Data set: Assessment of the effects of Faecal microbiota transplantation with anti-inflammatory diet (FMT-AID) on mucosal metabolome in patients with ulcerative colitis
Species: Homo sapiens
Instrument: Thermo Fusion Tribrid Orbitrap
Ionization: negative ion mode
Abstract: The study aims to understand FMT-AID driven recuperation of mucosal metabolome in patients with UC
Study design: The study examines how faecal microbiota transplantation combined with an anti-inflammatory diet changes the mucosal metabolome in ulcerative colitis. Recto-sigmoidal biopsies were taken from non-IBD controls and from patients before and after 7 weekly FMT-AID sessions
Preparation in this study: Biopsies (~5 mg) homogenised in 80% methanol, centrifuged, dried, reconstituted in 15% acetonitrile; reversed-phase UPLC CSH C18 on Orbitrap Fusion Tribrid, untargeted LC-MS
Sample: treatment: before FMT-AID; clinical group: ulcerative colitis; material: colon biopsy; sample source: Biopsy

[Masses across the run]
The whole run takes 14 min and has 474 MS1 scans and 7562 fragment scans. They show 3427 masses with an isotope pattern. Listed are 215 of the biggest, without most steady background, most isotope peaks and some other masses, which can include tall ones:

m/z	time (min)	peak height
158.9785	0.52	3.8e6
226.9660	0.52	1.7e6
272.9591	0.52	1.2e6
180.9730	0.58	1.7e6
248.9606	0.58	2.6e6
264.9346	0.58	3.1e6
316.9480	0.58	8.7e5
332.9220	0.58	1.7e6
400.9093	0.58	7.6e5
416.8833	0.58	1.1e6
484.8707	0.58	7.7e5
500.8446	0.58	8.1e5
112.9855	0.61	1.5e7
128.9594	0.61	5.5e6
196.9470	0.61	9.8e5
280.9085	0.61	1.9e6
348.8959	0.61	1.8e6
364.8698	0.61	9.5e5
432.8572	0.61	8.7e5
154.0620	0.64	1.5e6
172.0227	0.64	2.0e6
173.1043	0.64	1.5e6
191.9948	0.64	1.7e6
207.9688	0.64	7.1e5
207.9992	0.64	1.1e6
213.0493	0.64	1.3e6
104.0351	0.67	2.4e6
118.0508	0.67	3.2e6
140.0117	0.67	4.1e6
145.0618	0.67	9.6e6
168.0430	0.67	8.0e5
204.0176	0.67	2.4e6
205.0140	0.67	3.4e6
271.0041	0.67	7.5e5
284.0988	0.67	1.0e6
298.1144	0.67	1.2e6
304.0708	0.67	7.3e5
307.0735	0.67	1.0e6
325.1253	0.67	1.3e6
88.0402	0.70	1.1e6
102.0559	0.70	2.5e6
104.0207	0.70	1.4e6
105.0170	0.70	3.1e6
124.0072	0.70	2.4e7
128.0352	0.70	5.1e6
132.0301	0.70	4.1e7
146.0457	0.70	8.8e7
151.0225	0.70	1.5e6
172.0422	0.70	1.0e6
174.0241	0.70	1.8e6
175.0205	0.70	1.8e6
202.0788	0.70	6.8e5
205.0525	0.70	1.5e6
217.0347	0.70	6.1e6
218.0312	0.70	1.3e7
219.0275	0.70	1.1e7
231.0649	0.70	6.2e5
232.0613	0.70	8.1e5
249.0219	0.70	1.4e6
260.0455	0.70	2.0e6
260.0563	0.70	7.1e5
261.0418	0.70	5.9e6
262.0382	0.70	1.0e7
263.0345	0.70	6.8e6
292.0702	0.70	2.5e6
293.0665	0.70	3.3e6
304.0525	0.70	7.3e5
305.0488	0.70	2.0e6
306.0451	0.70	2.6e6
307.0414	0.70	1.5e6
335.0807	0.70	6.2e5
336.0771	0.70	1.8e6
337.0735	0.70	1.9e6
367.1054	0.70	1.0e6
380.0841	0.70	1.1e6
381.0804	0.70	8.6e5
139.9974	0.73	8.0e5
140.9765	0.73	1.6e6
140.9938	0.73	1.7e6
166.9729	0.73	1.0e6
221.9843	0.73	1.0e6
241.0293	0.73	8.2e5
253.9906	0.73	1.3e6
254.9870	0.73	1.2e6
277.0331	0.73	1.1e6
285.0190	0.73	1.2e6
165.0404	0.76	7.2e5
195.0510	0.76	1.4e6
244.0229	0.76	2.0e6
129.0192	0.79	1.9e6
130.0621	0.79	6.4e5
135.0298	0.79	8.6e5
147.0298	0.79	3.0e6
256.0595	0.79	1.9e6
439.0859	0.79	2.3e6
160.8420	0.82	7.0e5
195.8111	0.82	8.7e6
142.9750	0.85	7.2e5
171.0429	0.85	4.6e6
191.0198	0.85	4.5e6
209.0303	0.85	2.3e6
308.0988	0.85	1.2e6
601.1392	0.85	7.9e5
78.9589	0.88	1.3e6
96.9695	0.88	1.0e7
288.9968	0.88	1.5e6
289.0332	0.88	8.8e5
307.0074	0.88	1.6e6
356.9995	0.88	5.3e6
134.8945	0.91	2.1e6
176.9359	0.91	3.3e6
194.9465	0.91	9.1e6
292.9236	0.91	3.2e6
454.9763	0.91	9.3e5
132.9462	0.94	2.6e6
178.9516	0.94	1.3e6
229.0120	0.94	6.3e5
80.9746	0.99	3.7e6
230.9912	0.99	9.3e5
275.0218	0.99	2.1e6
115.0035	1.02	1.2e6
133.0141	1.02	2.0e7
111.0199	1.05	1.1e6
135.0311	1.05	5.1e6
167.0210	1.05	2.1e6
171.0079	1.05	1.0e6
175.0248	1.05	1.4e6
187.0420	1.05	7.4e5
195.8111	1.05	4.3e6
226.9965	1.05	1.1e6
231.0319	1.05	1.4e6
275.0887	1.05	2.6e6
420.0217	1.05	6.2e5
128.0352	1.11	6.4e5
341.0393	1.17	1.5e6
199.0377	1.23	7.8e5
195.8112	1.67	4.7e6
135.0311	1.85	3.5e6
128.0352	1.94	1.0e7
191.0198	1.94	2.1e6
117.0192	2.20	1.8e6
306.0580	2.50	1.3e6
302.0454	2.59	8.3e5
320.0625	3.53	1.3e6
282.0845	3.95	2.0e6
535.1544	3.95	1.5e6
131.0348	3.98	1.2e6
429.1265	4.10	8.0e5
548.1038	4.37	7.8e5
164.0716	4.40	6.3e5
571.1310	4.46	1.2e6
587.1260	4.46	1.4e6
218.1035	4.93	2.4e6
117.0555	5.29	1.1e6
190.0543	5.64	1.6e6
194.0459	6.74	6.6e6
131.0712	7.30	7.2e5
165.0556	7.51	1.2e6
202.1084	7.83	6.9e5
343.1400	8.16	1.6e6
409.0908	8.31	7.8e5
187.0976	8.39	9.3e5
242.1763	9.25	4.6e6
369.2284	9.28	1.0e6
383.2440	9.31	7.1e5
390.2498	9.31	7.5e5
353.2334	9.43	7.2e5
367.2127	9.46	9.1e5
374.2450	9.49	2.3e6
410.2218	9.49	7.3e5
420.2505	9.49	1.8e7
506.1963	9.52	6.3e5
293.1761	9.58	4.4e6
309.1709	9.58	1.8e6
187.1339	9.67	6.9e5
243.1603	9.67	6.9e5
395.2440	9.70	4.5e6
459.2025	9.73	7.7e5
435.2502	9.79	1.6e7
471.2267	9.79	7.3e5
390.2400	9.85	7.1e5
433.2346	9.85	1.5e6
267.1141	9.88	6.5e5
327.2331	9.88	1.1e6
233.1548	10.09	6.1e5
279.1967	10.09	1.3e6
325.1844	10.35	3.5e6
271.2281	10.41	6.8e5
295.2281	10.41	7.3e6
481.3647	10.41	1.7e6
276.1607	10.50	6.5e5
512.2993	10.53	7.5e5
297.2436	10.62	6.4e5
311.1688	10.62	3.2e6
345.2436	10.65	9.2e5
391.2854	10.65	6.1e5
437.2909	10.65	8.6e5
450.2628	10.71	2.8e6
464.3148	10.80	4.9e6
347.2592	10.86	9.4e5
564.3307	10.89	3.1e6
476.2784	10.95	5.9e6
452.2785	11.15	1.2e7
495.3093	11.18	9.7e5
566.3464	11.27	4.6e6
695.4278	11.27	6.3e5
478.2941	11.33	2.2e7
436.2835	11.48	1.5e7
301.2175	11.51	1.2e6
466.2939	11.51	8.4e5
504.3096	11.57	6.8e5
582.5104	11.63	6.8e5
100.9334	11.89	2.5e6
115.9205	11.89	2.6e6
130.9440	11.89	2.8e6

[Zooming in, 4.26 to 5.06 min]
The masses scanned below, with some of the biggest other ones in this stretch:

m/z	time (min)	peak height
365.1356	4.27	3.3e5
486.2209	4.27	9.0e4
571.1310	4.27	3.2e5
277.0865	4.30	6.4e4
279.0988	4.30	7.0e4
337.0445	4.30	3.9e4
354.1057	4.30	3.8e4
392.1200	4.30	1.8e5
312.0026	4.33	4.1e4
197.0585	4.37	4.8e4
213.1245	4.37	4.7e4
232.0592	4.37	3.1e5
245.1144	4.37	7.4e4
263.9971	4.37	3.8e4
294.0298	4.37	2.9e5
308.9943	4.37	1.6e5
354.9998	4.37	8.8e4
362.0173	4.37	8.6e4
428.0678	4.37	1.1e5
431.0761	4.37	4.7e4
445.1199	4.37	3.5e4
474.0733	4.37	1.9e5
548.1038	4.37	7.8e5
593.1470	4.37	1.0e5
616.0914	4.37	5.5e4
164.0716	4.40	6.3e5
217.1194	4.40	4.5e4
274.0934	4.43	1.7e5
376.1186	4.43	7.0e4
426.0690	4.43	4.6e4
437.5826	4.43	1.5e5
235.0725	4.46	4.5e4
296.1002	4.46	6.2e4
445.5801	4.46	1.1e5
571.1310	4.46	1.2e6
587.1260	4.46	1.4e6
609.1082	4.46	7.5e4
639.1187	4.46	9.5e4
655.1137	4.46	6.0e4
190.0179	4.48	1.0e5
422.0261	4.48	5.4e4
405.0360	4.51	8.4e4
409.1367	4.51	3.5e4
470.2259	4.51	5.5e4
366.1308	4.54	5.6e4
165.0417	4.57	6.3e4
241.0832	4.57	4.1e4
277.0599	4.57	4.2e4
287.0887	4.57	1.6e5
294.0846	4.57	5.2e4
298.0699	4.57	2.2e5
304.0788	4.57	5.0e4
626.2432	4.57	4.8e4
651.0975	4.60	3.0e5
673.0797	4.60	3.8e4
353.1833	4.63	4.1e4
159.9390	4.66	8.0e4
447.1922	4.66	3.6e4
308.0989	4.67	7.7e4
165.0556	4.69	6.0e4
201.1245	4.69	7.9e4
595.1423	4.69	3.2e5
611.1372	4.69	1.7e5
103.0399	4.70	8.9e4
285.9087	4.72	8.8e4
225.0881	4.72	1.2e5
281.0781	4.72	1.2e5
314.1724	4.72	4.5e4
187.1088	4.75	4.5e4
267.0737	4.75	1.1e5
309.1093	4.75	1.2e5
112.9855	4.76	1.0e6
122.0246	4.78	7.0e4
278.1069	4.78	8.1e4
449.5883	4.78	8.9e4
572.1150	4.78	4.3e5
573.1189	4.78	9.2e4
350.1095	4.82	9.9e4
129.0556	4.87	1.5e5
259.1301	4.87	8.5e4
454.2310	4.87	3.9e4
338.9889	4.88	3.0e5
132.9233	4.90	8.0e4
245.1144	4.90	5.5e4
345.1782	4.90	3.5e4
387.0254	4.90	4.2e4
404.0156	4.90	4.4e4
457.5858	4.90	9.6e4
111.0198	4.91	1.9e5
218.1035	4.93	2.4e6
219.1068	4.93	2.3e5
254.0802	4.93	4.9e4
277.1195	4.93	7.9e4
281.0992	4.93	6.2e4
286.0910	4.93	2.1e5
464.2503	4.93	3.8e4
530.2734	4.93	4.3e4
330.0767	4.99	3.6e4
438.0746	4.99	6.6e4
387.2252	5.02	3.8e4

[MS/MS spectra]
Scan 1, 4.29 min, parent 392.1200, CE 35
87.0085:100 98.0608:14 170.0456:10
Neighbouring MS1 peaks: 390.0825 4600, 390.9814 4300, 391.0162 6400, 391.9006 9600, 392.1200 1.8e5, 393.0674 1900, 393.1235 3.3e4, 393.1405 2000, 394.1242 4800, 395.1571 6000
C15H22NO11-; most likely C15H23NO11 as [M-H]-. No structure assigned. Confidence 0.92.
Chance of each structure for C15H23NO11 [M-H]-: CC(=O)NC1C(O)CC(O)(C(=O)O)OC1C(O)C(COC(C)=O)OC(C)=O: 0.18 | CC(=O)NC1C(O)CC(O)(C(=O)O)OC1C(OC(C)=O)C(O)COC(C)=O: 0.12 | CC(=O)NC(C(O)CC(=O)C(=O)O)C(O)C(OC(C)=O)C(O)COC(C)=O: 0.03 | something else: 0.67
Annotated peaks: 87.0085 C3H3O3- | 98.0608 C5H8NO- | 170.0456 C7H8NO4-

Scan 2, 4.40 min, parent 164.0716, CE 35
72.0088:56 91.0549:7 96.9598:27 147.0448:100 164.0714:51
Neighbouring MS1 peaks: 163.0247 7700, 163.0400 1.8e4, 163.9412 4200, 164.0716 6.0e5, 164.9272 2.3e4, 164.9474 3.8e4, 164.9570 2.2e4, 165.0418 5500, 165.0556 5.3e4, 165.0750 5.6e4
Composition C9H10NO2-; not identified further. Confidence 0.99. Class: Carboxylic acids and derivatives.
Annotated peaks: 72.0088 C2H2NO2- | 91.0549 C7H7- | 147.0448 C9H7O2- | 164.0714 precursor

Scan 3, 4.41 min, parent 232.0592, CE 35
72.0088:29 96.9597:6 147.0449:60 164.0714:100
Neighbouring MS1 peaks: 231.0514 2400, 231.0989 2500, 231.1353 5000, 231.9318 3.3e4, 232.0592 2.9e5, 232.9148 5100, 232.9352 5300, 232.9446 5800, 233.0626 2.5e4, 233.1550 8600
Best structure, with high confidence: Phenylalanine, NC(Cc1ccccc1)C(=O)O (C9H11NO2, [M-H+HCOONa]-). Confidence 0.92. Class: Carboxylic acids and derivatives. Another ion of the same compound would help confirm this.
Annotated peaks: 72.0088 C2H2NO2- | 147.0449 C9H7O2- from *C(Cc1ccccc1)C(=O)O | 164.0714 C9H10NO2-

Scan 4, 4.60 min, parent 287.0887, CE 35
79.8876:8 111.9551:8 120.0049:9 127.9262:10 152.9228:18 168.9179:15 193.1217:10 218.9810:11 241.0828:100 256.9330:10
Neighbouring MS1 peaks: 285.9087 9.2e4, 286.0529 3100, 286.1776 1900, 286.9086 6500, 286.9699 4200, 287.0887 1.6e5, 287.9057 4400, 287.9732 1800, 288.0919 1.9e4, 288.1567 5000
Composition C11H15N2O7-; not identified further. Confidence 0.99.
Annotated peaks: 241.0828 C10H13N2O5-

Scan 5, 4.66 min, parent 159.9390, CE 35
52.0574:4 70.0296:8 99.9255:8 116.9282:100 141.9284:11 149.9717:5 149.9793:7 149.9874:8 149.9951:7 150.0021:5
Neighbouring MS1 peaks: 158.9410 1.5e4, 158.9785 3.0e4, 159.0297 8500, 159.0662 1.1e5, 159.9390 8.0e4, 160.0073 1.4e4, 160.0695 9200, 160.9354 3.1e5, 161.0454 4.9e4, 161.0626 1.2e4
Reads as inorganic or metal-containing ion. Confidence 0.80.

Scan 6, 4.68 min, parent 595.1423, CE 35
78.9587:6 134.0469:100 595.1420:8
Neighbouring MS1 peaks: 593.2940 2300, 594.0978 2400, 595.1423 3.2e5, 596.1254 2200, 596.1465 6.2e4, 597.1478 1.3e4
[M-H]- of C20H25N10O10P; a weak lead is Nc1ncnc2c1ncn2C1OC(COP(=O)(O)OC2C(CO)OC(n3cnc4c(N)ncnc43)C2O)C(O)C1O or something close to it. Confidence 0.53. Class: Purine nucleotides.
Chance of each structure for C20H25N10O10P [M-H]-: Nc1ncnc2c1ncn2C1OC(COP(=O)(O)OC2C(CO)OC(n3cnc4c(N)ncnc43)C2O)C(O)C1O: 0.41 | Nc1ncnc2c1ncn2C1OC(COP(=O)(O)OCC2OC(n3cnc4c(N)ncnc43)C(O)C2O)C(O)C1O: 0.09 | Nc1ncnc2c1ncn2C1OC(COP(=O)(O)OC2C(O)C(CO)OC2n2cnc3c(N)ncnc32)C(O)C1O: 0.08 | COC1OC(n2cnc3c(N)ncnc32)C(O)C1OP(=O)(O)OCC1OC(n2cnc3c(N)ncnc32)C(O)C1O: 0.06 | something else: 0.36
Annotated peaks: 78.9587 O3P- | 134.0469 C5H4N5- | 595.1420 precursor

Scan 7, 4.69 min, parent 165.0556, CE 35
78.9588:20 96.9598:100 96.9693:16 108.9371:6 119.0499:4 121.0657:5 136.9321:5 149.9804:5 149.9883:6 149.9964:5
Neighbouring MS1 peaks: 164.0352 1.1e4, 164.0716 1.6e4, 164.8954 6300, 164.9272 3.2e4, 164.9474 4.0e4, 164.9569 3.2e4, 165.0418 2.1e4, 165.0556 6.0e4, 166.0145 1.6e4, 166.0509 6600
Composition C9H9O3-; not identified further. Much of the strong signal is not assigned to this ion. The spectrum may be mixed.

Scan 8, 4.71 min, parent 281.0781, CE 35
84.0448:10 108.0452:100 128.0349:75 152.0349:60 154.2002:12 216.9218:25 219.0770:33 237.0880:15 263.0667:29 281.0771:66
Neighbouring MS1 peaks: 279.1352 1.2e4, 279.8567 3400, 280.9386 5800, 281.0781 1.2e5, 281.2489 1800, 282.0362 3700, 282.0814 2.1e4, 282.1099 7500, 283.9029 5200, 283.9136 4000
Tentatively NC(CCC(=O)Nc1ccc(O)c(C(=O)O)c1)C(=O)O (C12H14N2O6, [M-H]-). Confidence 0.61.
Chance of each structure for C12H14N2O6 [M-H]-: NC(CCC(=O)Nc1ccc(O)c(C(=O)O)c1)C(=O)O: 0.61 | something else: 0.39
Annotated peaks: 84.0448 C4H6NO- | 108.0452 C6H6NO- | 128.0349 C5H6NO3- | 152.0349 C7H6NO3- | 219.0770 C11H11N2O3- | 237.0880 C11H13N2O4- | 263.0667 C12H11N2O5- | 281.0771 precursor

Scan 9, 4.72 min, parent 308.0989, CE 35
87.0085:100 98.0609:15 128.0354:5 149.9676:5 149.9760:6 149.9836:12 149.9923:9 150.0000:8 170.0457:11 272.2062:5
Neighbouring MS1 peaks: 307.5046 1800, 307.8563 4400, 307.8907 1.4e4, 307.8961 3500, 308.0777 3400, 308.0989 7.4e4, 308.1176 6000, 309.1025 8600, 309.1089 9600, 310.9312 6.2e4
Tentatively N-acetylneuraminate, CC(=O)NC1C(O)CC(O)(C(=O)O)OC1C(O)C(O)CO (C11H19NO9, [M-H]-). Confidence 0.65. Class: Organooxygen compounds.
Chance of each structure for C11H19NO9 [M-H]-: N-acetylneuraminate, CC(=O)NC1C(O)CC(O)(C(=O)O)OC1C(O)C(O)CO: 0.65 | Aceneuramic acid, CC(=O)NC(C(O)CC(=O)C(=O)O)C(O)C(O)C(O)CO: 0.06 | something else: 0.29
Annotated peaks: 87.0085 C3H3O3- | 98.0609 C5H8NO- | 128.0354 C5H6NO3- | 149.9676 C2NO7- | 170.0457 C7H8NO4-

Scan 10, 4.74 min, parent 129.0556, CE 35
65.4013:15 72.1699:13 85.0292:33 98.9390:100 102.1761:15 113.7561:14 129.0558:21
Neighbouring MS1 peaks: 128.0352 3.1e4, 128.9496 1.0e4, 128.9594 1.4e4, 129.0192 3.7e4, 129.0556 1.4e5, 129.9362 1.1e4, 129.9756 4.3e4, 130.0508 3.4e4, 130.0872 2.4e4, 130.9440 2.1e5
Tentative composition C6H9O3-. This scan alone may not settle the call. Much of the strong signal is not assigned to this ion.

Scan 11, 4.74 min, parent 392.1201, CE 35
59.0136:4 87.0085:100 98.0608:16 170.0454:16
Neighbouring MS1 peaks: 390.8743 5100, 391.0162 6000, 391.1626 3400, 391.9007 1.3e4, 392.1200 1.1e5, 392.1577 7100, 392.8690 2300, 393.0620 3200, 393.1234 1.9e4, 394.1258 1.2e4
C15H22NO11-; most likely C15H23NO11 as [M-H]-. No structure assigned. Confidence 0.92.
Chance of each structure for C15H23NO11 [M-H]-: CC(=O)NC1C(O)CC(O)(C(=O)O)OC1C(O)C(COC(C)=O)OC(C)=O: 0.18 | CC(=O)NC1C(O)CC(O)(C(=O)O)OC1C(OC(C)=O)C(O)COC(C)=O: 0.12 | CC(=O)NC(C(O)CC(=O)C(=O)O)C(O)C(OC(C)=O)C(O)COC(C)=O: 0.03 | something else: 0.67
Annotated peaks: 59.0136 C2H3O2- | 87.0085 C3H3O3- | 98.0608 C5H8NO- | 170.0454 C7H8NO4-

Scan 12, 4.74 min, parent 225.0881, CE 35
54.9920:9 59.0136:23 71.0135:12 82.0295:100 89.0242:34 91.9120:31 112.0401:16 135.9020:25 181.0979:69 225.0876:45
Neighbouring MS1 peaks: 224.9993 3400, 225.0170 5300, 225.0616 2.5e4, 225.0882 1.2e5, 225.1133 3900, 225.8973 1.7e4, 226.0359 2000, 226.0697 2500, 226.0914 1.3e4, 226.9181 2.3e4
Likely PyroGlu-Pro, O=C1CCC(C(=O)N2CCCC2C(=O)O)N1 or a close isomer (C10H14N2O4, [M-H]-). Confidence 0.73. Class: Carboxylic acids and derivatives.
Chance of each structure for C10H14N2O4 [M-H]-: PyroGlu-Pro, O=C1CCC(C(=O)N2CCCC2C(=O)O)N1: 0.46 | O=C(O)C1CCC(=O)N1C(=O)C1CCCN1: 0.09 | Cyclo(Pro-Glu), O=C(O)CCC1NC(=O)C2CCCN2C1=O: 0.05 | something else: 0.40
Annotated peaks: 59.0136 C2H3O2- | 71.0135 C3H3O2- | 82.0295 C4H4NO- | 89.0242 C3H5O3- | 112.0401 C5H6NO2- | 181.0979 C9H13N2O2- | 225.0876 precursor

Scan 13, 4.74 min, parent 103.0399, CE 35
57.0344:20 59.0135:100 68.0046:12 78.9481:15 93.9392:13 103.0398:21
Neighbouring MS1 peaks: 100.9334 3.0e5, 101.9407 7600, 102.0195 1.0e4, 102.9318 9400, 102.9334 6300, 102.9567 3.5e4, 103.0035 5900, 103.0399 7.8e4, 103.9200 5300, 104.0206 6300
Composition C4H7O3-; not identified further. Confidence 0.92.
Annotated peaks: 57.0344 C3H5O- | 59.0135 C2H3O2- | 103.0398 precursor

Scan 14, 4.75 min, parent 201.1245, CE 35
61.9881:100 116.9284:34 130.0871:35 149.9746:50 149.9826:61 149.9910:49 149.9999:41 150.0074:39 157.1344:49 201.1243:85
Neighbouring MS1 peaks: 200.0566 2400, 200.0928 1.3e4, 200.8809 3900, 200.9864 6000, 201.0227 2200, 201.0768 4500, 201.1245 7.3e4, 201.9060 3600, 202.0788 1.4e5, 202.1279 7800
Composition C9H17N2O3-; not identified further. This scan alone may not settle the call. Much of the strong signal is not assigned to this ion.

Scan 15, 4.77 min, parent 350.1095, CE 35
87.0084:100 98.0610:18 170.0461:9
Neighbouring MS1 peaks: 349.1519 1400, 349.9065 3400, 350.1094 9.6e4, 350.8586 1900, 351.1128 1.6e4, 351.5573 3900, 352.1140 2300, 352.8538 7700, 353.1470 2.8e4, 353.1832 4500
C13H20NO10-; most likely C13H21NO10 as [M-H]-. No structure assigned. Confidence 0.96. Class: Organooxygen compounds.
Chance of each structure for C13H21NO10 [M-H]-: N-Acetyl-9-O-acetylneuraminic acid, CC(=O)NC1C(O)CC(O)(C(=O)O)OC1C(O)C(O)COC(C)=O: 0.47 | 7-O-Acetyl-N-acetylneuraminic acid, CC(=O)NC1C(O)CC(O)(C(=O)O)OC1C(OC(C)=O)C(O)CO: 0.10 | CC(=O)NC(C(O)CC(=O)C(=O)O)C(O)C(O)C(O)COC(C)=O: 0.05 | CC(=O)NC1C(O)CC(O)(C(=O)O)OC1C(O)C(CO)OC(C)=O: 0.04 | CC(=O)NC1C(OC(C)=O)CC(O)(C(=O)O)OC1C(O)C(O)CO: 0.03 | something else: 0.31
Annotated peaks: 87.0084 C3H3O3- | 98.0610 C5H8NO- | 170.0461 C7H8NO4-

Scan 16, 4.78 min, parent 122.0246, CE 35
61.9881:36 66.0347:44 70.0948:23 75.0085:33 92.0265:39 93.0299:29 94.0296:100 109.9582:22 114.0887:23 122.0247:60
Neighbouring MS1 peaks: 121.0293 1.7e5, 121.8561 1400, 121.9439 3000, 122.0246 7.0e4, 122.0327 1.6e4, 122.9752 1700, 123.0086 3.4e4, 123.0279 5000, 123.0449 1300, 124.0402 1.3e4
Tentative composition C6H4NO2-.

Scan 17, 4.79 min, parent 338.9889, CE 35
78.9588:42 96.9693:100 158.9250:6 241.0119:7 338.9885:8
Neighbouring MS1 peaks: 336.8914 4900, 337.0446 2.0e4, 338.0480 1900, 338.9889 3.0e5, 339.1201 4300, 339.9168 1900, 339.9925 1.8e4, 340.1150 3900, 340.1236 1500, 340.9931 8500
C6H13O12P2-; most likely C6H14O12P2 as [M-H]-. No structure assigned. Confidence 0.99. Class: Organooxygen compounds.
Annotated peaks: 78.9588 O3P- | 96.9693 H2O4P- | 241.0119 C6H10O8P- | 338.9885 precursor

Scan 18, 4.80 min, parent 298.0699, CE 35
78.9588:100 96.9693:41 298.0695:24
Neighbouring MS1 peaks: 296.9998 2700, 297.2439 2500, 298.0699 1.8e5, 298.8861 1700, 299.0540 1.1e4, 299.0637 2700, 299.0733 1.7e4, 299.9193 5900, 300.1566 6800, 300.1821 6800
Composition C9H17NO8P-; not identified further. Confidence 1.00.
Annotated peaks: 78.9588 O3P- | 96.9693 H2O4P- | 298.0695 precursor

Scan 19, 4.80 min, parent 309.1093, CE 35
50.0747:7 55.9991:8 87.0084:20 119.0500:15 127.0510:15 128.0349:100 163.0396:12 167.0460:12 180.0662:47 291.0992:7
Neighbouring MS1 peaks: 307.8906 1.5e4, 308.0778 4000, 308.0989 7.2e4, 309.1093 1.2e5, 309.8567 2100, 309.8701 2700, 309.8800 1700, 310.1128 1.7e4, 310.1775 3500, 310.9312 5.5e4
C14H18N2O6, [M-H]-: Glutamyltyrosine or an isomer (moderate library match). NC(CCC(=O)NC(Cc1ccc(O)cc1)C(=O)O)C(=O)O.
Annotated peaks: 119.0500 C8H7O- | 127.0510 C5H7N2O2- | 128.0349 C5H6NO3- | 163.0396 C9H7O3- | 167.0460 C7H7N2O3- | 180.0662 C9H10NO3-

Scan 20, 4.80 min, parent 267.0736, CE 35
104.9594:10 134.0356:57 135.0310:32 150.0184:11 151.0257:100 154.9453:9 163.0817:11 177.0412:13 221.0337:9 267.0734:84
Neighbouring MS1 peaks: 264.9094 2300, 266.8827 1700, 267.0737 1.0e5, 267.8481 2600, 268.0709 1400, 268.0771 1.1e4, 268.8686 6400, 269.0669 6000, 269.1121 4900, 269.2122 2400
C10H11N4O5-; most likely C10H12N4O5 as [M-H]-. No structure assigned. Confidence 0.96. Class: Purine nucleosides.
Chance of each structure for C10H12N4O5 [M-H]-: O=c1[nH]c2cn(C3CC(O)C(CO)O3)c(=O)nc2[nH]1: 0.13 | O=c1[nH]c(=O)c2ncn(C3CC(O)C(CO)O3)c2[nH]1: 0.09 | O=c1ncc2[nH]c(=O)n(C3CC(O)C(CO)O3)c2[nH]1: 0.08 | O=c1[nH]c(=O)n(C2CC(O)C(CO)O2)c2nc[nH]c12: 0.08 | O=c1[nH]c2ncn(C3CC(O)C(CO)O3)c(=O)c2[nH]1: 0.08 | something else: 0.54
Annotated peaks: 134.0356 C6H4N3O- | 135.0310 C5H3N4O- | 151.0257 C5H3N4O2- | 177.0412 C7H5N4O2- | 267.0734 precursor

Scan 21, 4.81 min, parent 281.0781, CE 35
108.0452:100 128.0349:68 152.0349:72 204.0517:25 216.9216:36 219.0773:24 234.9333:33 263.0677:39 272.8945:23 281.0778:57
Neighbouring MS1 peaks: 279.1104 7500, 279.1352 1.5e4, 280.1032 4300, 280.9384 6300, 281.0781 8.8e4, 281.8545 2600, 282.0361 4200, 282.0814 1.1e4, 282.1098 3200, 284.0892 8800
C12H13N2O6-; most likely C12H14N2O6 as [M-H]-. No structure assigned. Confidence 0.96. Class: Carboxylic acids and derivatives.
Chance of each structure for C12H14N2O6 [M-H]-: 4-[(4-amino-4-carboxybutanoyl)amino]-2-hydroxybenzoic acid, NC(CCC(=O)Nc1ccc(C(=O)O)c(O)c1)C(=O)O: 0.06 | NC(CCC(=O)Nc1ccc(O)c(C(=O)O)c1)C(=O)O: 0.05 | NC(CCC(=O)Nc1cc(C(=O)O)ccc1O)C(=O)O (in silico): 0.04 | something else: 0.85
Annotated peaks: 108.0452 C6H6NO- | 128.0349 C5H6NO3- | 152.0349 C7H6NO3- | 204.0517 C7H10NO6- | 219.0773 C11H11N2O3- | 263.0677 C12H11N2O5- | 281.0778 precursor

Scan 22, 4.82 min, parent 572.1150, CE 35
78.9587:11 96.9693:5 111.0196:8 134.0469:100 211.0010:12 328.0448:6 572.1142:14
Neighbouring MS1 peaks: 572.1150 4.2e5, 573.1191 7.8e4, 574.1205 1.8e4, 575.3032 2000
C19H23N7O12P-; most likely C19H24N7O12P as [M-H]-. No structure assigned. Confidence 0.99.
Chance of each structure for C19H24N7O12P [M-H]-: Nc1ncnc2c1ncn2C1OC(CO)C(OP(=O)(O)OCC2OC(n3ccc(=O)[nH]c3=O)C(O)C2O)C1O: 0.48 | Uridylyladenosine, Nc1ncnc2c1ncn2C1OC(COP(=O)(O)OC2C(CO)OC(n3ccc(=O)[nH]c3=O)C2O)C(O)C1O: 0.15 | Nc1ncnc2c1ncn2C1OC(CO)C(O)C1OP(=O)(O)OCC1OC(n2ccc(=O)[nH]c2=O)C(O)C1O: 0.07 | Nc1ncnc2c1ncn2C1OC(COP(=O)(O)OC2C(O)C(CO)OC2n2ccc(O)nc2=O)C(O)C1O: 0.05 | something else: 0.25
Annotated peaks: 78.9587 O3P- | 96.9693 H2O4P- | 111.0196 C4H3N2O2- | 134.0469 C5H4N5- | 211.0010 C5H8O7P- | 572.1142 precursor

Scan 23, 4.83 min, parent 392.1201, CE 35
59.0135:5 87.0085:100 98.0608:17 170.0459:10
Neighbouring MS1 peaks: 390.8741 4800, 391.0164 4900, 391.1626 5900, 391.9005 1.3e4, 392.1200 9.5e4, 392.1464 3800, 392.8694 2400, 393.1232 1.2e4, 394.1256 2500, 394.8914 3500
C15H22NO11-; most likely C15H23NO11 as [M-H]-. No structure assigned. Confidence 0.91. Class: Organooxygen compounds.
Chance of each structure for C15H23NO11 [M-H]-: CC(=O)NC1C(O)CC(O)(C(=O)O)OC1C(O)C(COC(C)=O)OC(C)=O: 0.18 | CC(=O)NC1C(O)CC(O)(C(=O)O)OC1C(OC(C)=O)C(O)COC(C)=O: 0.12 | CC(=O)NC(C(O)CC(=O)C(=O)O)C(O)C(OC(C)=O)C(O)COC(C)=O: 0.03 | something else: 0.67
Annotated peaks: 59.0135 C2H3O2- | 87.0085 C3H3O3- | 98.0608 C5H8NO- | 170.0459 C7H8NO4-

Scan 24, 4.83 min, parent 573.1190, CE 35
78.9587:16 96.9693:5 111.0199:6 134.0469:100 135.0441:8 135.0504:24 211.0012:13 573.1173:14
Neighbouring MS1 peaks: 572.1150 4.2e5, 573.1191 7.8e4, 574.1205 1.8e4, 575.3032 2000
[M-H]- of C19H24N7O12P; a weak lead is Nc1ncnc2c1ncn2C1OC(COP(=O)(O)OCC2OC(n3ccc(=O)[nH]c3=O)C(O)C2O)C(O)C1O or something close to it. What was isolated is the M+1 isotope of that ion. Confidence 0.51.

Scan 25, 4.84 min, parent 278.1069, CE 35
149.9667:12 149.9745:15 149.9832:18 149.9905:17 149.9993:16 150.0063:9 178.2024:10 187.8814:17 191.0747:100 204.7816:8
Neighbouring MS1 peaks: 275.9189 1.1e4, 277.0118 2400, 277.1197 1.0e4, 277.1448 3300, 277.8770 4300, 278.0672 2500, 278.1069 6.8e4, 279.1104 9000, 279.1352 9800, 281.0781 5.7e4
Tentative composition C11H20NO5S-. Confidence 0.68. Class: Carboxylic acids and derivatives.
Annotated peaks: 191.0747 C8H15O3S-

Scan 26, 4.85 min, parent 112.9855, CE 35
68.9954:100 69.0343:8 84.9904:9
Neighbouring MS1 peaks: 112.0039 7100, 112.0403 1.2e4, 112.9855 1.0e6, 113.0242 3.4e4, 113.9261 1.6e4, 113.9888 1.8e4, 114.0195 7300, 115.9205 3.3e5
Likely Trifluoroacetic acid, O=C(O)C(F)(F)F (C2HF3O2, [M-H]-). Confidence 0.81. Class: Carboxylic acids and derivatives.
Chance of each structure for C2HF3O2 [M-H]-: Trifluoroacetic acid, O=C(O)C(F)(F)F: 0.81 | something else: 0.19
Annotated peaks: 68.9954 CF3- | 84.9904 CF3O-

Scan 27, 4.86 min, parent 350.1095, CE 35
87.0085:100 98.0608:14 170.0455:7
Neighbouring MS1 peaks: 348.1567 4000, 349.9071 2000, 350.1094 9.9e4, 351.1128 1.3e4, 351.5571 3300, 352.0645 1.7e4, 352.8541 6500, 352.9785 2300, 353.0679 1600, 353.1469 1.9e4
C13H20NO10-; most likely C13H21NO10 as [M-H]-. No structure assigned. Confidence 0.95.
Chance of each structure for C13H21NO10 [M-H]-: N-Acetyl-9-O-acetylneuraminic acid, CC(=O)NC1C(O)CC(O)(C(=O)O)OC1C(O)C(O)COC(C)=O: 0.47 | 7-O-Acetyl-N-acetylneuraminic acid, CC(=O)NC1C(O)CC(O)(C(=O)O)OC1C(OC(C)=O)C(O)CO: 0.10 | CC(=O)NC(C(O)CC(=O)C(=O)O)C(O)C(O)C(O)COC(C)=O: 0.05 | CC(=O)NC1C(O)CC(O)(C(=O)O)OC1C(O)C(CO)OC(C)=O: 0.04 | CC(=O)NC1C(OC(C)=O)CC(O)(C(=O)O)OC1C(O)C(O)CO: 0.03 | something else: 0.31
Annotated peaks: 87.0085 C3H3O3- | 98.0608 C5H8NO- | 170.0455 C7H8NO4-

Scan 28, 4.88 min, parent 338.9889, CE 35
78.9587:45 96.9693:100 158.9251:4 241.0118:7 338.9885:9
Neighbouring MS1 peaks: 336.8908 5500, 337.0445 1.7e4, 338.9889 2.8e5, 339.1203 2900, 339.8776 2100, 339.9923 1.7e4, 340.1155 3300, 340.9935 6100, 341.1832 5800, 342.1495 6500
C6H13O12P2-; most likely C6H14O12P2 as [M-H]-. No structure assigned. Confidence 0.99. Class: Organooxygen compounds.
Annotated peaks: 78.9587 O3P- | 96.9693 H2O4P- | 241.0118 C6H10O8P- | 338.9885 precursor

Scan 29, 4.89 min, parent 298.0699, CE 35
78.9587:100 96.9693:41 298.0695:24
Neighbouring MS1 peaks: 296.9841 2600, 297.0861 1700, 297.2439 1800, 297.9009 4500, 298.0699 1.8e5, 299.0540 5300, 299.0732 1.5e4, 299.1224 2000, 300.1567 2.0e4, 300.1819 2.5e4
Composition C9H17NO8P-; not identified further. Confidence 1.00.
Annotated peaks: 78.9587 O3P- | 96.9693 H2O4P- | 298.0695 precursor

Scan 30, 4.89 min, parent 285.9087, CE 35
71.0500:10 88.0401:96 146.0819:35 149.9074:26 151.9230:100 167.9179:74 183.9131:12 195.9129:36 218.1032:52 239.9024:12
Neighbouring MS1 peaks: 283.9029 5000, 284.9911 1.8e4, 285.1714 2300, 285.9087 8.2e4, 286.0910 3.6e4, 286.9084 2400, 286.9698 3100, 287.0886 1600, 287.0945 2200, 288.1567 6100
Reads as inorganic or metal-containing ion. Confidence 0.80.

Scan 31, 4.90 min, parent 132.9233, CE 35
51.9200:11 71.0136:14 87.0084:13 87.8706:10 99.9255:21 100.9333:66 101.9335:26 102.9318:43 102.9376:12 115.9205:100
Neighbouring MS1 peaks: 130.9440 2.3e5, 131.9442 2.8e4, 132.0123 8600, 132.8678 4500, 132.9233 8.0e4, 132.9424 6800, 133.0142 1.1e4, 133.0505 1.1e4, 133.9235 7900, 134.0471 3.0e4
Reads as inorganic or metal-containing ion. Confidence 0.80.

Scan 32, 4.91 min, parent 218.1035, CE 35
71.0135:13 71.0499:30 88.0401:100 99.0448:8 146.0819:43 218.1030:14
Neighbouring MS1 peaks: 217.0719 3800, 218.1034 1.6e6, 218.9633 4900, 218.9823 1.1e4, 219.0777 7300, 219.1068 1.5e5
C9H17NO5, seen as [M-H]-. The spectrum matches pantothenic acid, CC(C)(CO)C(O)C(=O)NCCC(=O)O (MSI level 2).
Annotated peaks: 71.0135 C3H3O2- | 71.0499 C4H7O- from *C(C)(C)CO | 88.0401 C3H6NO2- | 99.0448 C5H7O2- | 146.0819 C6H12NO3- from *NC(=O)C(O)C(C)(C)CO | 218.1030 precursor

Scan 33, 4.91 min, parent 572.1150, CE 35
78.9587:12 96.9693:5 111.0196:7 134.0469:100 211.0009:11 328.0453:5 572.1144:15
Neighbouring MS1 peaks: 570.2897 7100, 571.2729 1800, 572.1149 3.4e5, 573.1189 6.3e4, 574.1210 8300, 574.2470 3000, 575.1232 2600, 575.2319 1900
C19H23N7O12P-; most likely C19H24N7O12P as [M-H]-. No structure assigned. Confidence 0.99.
Chance of each structure for C19H24N7O12P [M-H]-: Nc1ncnc2c1ncn2C1OC(CO)C(OP(=O)(O)OCC2OC(n3ccc(=O)[nH]c3=O)C(O)C2O)C1O: 0.48 | Uridylyladenosine, Nc1ncnc2c1ncn2C1OC(COP(=O)(O)OC2C(CO)OC(n3ccc(=O)[nH]c3=O)C2O)C(O)C1O: 0.15 | Nc1ncnc2c1ncn2C1OC(CO)C(O)C1OP(=O)(O)OCC1OC(n2ccc(=O)[nH]c2=O)C(O)C1O: 0.07 | Nc1ncnc2c1ncn2C1OC(COP(=O)(O)OC2C(O)C(CO)OC2n2ccc(O)nc2=O)C(O)C1O: 0.05 | something else: 0.25
Annotated peaks: 78.9587 O3P- | 96.9693 H2O4P- | 111.0196 C4H3N2O2- | 134.0469 C5H4N5- | 211.0009 C5H8O7P- | 572.1144 precursor

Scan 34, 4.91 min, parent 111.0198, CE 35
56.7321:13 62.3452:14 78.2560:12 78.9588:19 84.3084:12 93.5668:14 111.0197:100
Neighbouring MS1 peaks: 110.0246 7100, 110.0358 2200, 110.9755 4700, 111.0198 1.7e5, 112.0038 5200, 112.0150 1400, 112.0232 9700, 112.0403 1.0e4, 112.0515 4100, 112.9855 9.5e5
Composition C4H3N2O2-; not identified further. May be an in-source fragment.

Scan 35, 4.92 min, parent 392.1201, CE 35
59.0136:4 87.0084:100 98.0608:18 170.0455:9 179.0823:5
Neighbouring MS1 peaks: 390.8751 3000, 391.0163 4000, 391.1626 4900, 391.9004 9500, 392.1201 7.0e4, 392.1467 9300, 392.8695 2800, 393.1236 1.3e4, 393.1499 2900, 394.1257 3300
C15H22NO11-; most likely C15H23NO11 as [M-H]-. No structure assigned. Confidence 0.91.
Chance of each structure for C15H23NO11 [M-H]-: CC(=O)NC1C(O)CC(O)(C(=O)O)OC1C(O)C(COC(C)=O)OC(C)=O: 0.18 | CC(=O)NC1C(O)CC(O)(C(=O)O)OC1C(OC(C)=O)C(O)COC(C)=O: 0.12 | CC(=O)NC(C(O)CC(=O)C(=O)O)C(O)C(OC(C)=O)C(O)COC(C)=O: 0.03 | something else: 0.67
Annotated peaks: 59.0136 C2H3O2- | 87.0084 C3H3O3- | 98.0608 C5H8NO- | 170.0455 C7H8NO4-

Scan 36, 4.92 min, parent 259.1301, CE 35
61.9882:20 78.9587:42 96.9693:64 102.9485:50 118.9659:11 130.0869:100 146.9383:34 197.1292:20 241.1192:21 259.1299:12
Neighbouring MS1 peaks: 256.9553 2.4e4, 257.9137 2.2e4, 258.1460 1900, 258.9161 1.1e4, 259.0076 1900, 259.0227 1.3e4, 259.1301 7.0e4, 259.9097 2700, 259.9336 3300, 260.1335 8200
Composition C11H19N2O5-; not identified further. Much of the strong signal is not assigned to this ion.

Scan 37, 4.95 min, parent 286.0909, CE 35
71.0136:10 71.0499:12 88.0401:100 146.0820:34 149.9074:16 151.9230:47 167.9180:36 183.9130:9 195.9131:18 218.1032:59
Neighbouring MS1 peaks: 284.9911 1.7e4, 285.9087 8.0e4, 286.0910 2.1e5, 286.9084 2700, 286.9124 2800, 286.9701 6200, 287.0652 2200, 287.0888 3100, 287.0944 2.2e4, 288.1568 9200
Elutes with scan 32, and together they fit one molecule, C9H17NO5, as [M-H]- there and [M-H+HCOONa]- here. The ion is then C10H17NNaO7-.
Annotated peaks: 71.0136 C3H3O2- | 71.0499 C4H7O- | 88.0401 C3H6NO2- | 146.0820 C6H12NO3- | 218.1032 C9H16NO5-

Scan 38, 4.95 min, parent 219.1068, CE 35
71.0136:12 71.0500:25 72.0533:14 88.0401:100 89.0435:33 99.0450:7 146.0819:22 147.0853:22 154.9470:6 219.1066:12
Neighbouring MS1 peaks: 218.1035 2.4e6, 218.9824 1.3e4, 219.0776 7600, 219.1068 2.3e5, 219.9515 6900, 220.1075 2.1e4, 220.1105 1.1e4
C9H16NO5-; most likely C9H17NO5 as [M-H]-. No structure assigned. Confidence 0.87. Class: Carboxylic acids and derivatives. What was isolated is the M+1 isotope of that ion.

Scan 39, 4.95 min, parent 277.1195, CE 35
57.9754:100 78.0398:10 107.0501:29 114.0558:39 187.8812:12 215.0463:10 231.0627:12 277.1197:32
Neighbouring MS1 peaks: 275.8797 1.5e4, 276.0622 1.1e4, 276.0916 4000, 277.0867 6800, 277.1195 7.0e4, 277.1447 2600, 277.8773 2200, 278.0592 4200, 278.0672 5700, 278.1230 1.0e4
Composition C14H17N2O4-; not identified further. This scan alone may not settle the call. Much of the strong signal is not assigned to this ion.

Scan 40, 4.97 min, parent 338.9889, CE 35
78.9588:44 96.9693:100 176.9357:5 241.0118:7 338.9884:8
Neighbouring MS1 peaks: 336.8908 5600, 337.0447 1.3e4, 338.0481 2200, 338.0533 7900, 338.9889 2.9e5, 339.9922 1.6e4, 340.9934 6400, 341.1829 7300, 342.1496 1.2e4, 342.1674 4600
C6H13O12P2-; most likely C6H14O12P2 as [M-H]-. No structure assigned. Confidence 0.99. Class: Organooxygen compounds.
Annotated peaks: 78.9588 O3P- | 96.9693 H2O4P- | 241.0118 C6H10O8P- | 338.9884 precursor

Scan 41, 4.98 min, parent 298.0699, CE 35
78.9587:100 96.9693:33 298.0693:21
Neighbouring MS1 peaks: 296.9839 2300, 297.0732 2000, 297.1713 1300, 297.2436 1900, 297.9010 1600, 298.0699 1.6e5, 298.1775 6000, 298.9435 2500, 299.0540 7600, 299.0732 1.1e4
Composition C9H17NO8P-; not identified further. Confidence 1.00. Class: Carboxylic acids and derivatives.
Annotated peaks: 78.9587 O3P- | 96.9693 H2O4P- | 298.0693 precursor

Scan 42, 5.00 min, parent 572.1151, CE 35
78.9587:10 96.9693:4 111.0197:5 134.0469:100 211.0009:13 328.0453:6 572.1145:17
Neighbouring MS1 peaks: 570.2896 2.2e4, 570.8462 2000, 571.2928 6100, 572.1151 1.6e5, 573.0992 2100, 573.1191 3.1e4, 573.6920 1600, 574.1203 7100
C19H23N7O12P-; most likely C19H24N7O12P as [M-H]-. No structure assigned. Confidence 0.99.
Chance of each structure for C19H24N7O12P [M-H]-: Nc1ncnc2c1ncn2C1OC(CO)C(OP(=O)(O)OCC2OC(n3ccc(=O)[nH]c3=O)C(O)C2O)C1O: 0.48 | Uridylyladenosine, Nc1ncnc2c1ncn2C1OC(COP(=O)(O)OC2C(CO)OC(n3ccc(=O)[nH]c3=O)C2O)C(O)C1O: 0.15 | Nc1ncnc2c1ncn2C1OC(CO)C(O)C1OP(=O)(O)OCC1OC(n2ccc(=O)[nH]c2=O)C(O)C1O: 0.07 | Nc1ncnc2c1ncn2C1OC(COP(=O)(O)OC2C(O)C(CO)OC2n2ccc(O)nc2=O)C(O)C1O: 0.05 | something else: 0.25
Annotated peaks: 78.9587 O3P- | 96.9693 H2O4P- | 111.0197 C4H3N2O2- | 134.0469 C5H4N5- | 211.0009 C5H8O7P- | 572.1145 precursor

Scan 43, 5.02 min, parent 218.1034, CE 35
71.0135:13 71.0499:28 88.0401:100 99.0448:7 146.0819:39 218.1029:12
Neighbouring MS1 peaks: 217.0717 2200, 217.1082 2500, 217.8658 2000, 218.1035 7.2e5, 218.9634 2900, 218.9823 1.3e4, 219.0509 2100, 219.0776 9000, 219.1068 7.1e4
Level 2: pantothenic acid | C9H17NO5 | [M-H]- | CC(C)(CO)C(O)C(=O)NCCC(=O)O.
Annotated peaks: 71.0135 C3H3O2- | 71.0499 C4H7O- from *C(C)(C)CO | 88.0401 C3H6NO2- | 99.0448 C5H7O2- | 146.0819 C6H12NO3- from *NC(=O)C(O)C(C)(C)CO | 218.1029 precursor

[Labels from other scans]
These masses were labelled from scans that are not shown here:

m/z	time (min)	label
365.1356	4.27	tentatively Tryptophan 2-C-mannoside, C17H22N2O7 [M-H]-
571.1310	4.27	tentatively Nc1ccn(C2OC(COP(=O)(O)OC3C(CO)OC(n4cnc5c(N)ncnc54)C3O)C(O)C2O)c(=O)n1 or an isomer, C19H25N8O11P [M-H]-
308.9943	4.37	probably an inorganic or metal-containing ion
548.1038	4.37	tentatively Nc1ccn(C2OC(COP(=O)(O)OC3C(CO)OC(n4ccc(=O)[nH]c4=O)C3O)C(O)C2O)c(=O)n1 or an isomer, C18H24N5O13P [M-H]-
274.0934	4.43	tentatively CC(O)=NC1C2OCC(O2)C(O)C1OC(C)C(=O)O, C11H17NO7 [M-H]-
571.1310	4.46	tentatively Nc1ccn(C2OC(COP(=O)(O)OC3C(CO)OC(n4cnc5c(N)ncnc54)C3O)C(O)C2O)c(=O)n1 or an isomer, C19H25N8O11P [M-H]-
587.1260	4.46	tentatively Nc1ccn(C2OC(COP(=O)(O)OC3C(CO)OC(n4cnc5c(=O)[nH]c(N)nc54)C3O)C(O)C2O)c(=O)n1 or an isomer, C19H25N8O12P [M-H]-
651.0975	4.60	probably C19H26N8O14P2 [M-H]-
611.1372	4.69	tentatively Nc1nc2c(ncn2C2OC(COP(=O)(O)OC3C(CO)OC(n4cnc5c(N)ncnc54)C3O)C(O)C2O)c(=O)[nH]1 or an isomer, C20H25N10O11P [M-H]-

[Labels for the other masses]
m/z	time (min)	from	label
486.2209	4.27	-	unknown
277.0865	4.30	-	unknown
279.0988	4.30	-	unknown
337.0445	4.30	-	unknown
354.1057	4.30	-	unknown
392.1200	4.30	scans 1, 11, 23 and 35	probably C15H23NO11 [M-H]-
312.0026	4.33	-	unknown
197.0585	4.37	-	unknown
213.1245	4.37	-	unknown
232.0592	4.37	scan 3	likely Phenylalanine, C9H11NO2 [M-H+HCOONa]-
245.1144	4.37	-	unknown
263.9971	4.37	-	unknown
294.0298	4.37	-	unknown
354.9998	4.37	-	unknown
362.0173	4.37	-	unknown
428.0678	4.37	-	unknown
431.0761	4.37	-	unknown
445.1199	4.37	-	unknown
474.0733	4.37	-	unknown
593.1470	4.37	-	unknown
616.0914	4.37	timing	probably [M-H+HCOONa]- of the molecule that gives 548.1038 (C18H24N5O13P)
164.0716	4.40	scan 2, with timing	probably [M-H]- of the molecule that gives 232.0592 (likely Phenylalanine)
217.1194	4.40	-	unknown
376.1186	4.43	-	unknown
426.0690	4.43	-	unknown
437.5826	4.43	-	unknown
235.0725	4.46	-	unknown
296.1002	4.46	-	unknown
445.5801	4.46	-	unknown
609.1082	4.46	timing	probably [M+Na-2H]- of the molecule that gives 587.1260 (C19H25N8O12P)
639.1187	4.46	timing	probably [M-H+HCOONa]- of the molecule that gives 571.1310 (C19H25N8O11P)
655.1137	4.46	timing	probably [M-H+HCOONa]- of the molecule that gives 587.1260 (C19H25N8O12P)
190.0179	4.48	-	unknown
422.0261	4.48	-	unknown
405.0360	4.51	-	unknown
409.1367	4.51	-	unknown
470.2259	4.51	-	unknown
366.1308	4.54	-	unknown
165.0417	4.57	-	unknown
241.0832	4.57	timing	probably [M-H]- of the molecule that gives 287.0887 (C10H14N2O5)
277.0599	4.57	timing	probably [M+Cl]- of the molecule that gives 287.0887 (C10H14N2O5)
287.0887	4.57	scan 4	C11H15N2O7-, which with 241.0832, 277.0599 and 304.0788 fits [M+HCOO]- of C10H14N2O5
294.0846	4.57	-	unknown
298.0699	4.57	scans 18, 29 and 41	C9H17NO8P-
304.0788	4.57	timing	probably [M+NO3]- of the molecule that gives 287.0887 (C10H14N2O5)
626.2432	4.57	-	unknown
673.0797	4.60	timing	probably [M+Na-2H]- of the molecule that gives 651.0975 (C19H26N8O14P2)
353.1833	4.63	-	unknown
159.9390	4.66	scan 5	probably an inorganic or metal-containing ion
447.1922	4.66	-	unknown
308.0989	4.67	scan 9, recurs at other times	tentatively N-acetylneuraminate, C11H19NO9 [M-H]- (perhaps background, or a peak's tail)
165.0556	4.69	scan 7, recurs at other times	probably C9H9O3- (the spectrum may be mixed) (perhaps background, or a peak's tail)
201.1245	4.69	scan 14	probably C9H17N2O3- (the spectrum may be mixed)
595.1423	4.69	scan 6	tentatively Nc1ncnc2c1ncn2C1OC(COP(=O)(O)OC2C(CO)OC(n3cnc4c(N)ncnc43)C2O)C(O)C1O or an isomer, C20H25N10O10P [M-H]-
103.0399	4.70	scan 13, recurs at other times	C4H7O3- (perhaps background, or a peak's tail)
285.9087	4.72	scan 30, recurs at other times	probably an inorganic or metal-containing ion (perhaps background, or a peak's tail)
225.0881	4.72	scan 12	likely PyroGlu-Pro or an isomer, C10H14N2O4 [M-H]-
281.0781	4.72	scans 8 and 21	tentatively NC(CCC(=O)Nc1ccc(O)c(C(=O)O)c1)C(=O)O, C12H14N2O6 [M-H]-
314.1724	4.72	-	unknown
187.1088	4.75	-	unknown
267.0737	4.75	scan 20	probably C10H12N4O5 [M-H]-
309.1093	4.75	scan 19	tentatively Glutamyltyrosine or an isomer, C14H18N2O6 [M-H]-
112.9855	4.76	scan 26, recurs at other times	likely Trifluoroacetic acid, C2HF3O2 [M-H]-, usually a lab contaminant (perhaps background, or a peak's tail)
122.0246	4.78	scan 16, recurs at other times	tentatively C6H4NO2- (perhaps background, or a peak's tail)
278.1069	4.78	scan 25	tentatively C11H20NO5S-
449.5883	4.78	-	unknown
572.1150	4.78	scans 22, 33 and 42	probably C19H24N7O12P [M-H]-
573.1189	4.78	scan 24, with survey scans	probably an isotope peak of 572.1150
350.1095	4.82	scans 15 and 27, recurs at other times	probably C13H21NO10 [M-H]- (perhaps background, or a peak's tail)
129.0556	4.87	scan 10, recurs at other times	tentatively C6H9O3- (the spectrum may be mixed) (perhaps background, or a peak's tail)
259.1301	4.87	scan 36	probably C11H19N2O5- (the spectrum may be mixed)
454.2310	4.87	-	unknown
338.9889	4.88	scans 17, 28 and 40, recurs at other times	probably C6H14O12P2 [M-H]- (perhaps background, or a peak's tail)
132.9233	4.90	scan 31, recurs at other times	probably an inorganic or metal-containing ion (perhaps background, or a peak's tail)
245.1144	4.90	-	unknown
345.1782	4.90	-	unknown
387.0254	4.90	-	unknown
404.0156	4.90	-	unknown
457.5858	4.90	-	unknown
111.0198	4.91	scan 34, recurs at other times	probably C4H3N2O2- (perhaps background, or a peak's tail)
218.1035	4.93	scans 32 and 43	putatively pantothenic acid, C9H17NO5 [M-H]-
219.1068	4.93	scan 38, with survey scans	probably an isotope peak of 218.1035
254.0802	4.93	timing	probably [M+Cl]- of the molecule that gives 218.1035 (putatively pantothenic acid)
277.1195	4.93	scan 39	probably C14H17N2O4- (the spectrum may be mixed)
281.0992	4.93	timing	probably [M+NO3]- of the molecule that gives 218.1035 (putatively pantothenic acid)
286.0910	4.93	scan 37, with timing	probably [M-H+HCOONa]- of the molecule that gives 218.1035 (putatively pantothenic acid)
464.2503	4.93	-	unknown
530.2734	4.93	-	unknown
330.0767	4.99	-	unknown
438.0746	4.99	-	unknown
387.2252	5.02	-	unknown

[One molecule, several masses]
- At 4.37 min, 2 masses probably come from one molecule, likely Phenylalanine (C9H11NO2): 232.0592 [M-H+HCOONa]- and 164.0716 [M-H]-.
- At 4.37 min, 2 masses probably come from one molecule, tentatively Nc1ccn(C2OC(COP(=O)(O)OC3C(CO)OC(n4ccc(=O)[nH]c4=O)C3O)C(O)C2O)c(=O)n1 or an isomer (C18H24N5O13P): 548.1038 [M-H]- and 616.0914 [M-H+HCOONa]-.
- At 4.46 min, 3 masses probably come from one molecule, tentatively Nc1ccn(C2OC(COP(=O)(O)OC3C(CO)OC(n4cnc5c(=O)[nH]c(N)nc54)C3O)C(O)C2O)c(=O)n1 or an isomer (C19H25N8O12P): 587.1260 [M-H]-, 609.1082 [M+Na-2H]- and 655.1137 [M-H+HCOONa]-.
- At 4.46 min, 2 masses probably come from one molecule, tentatively Nc1ccn(C2OC(COP(=O)(O)OC3C(CO)OC(n4cnc5c(N)ncnc54)C3O)C(O)C2O)c(=O)n1 or an isomer (C19H25N8O11P): 571.1310 [M-H]- and 639.1187 [M-H+HCOONa]-.
- At 4.57 min, 4 masses probably come from one molecule, C10H14N2O5: 287.0887 [M+HCOO]-, 241.0832 [M-H]-, 277.0599 [M+Cl]- and 304.0788 [M+NO3]-.
- At 4.60 min, 2 masses probably come from one molecule, C19H26N8O14P2: 651.0975 [M-H]- and 673.0797 [M+Na-2H]-.
- At 4.93 min, 4 masses probably come from one molecule, putatively pantothenic acid (C9H17NO5): 218.1035 [M-H]-, 254.0802 [M+Cl]-, 281.0992 [M+NO3]- and 286.0910 [M-H+HCOONa]-.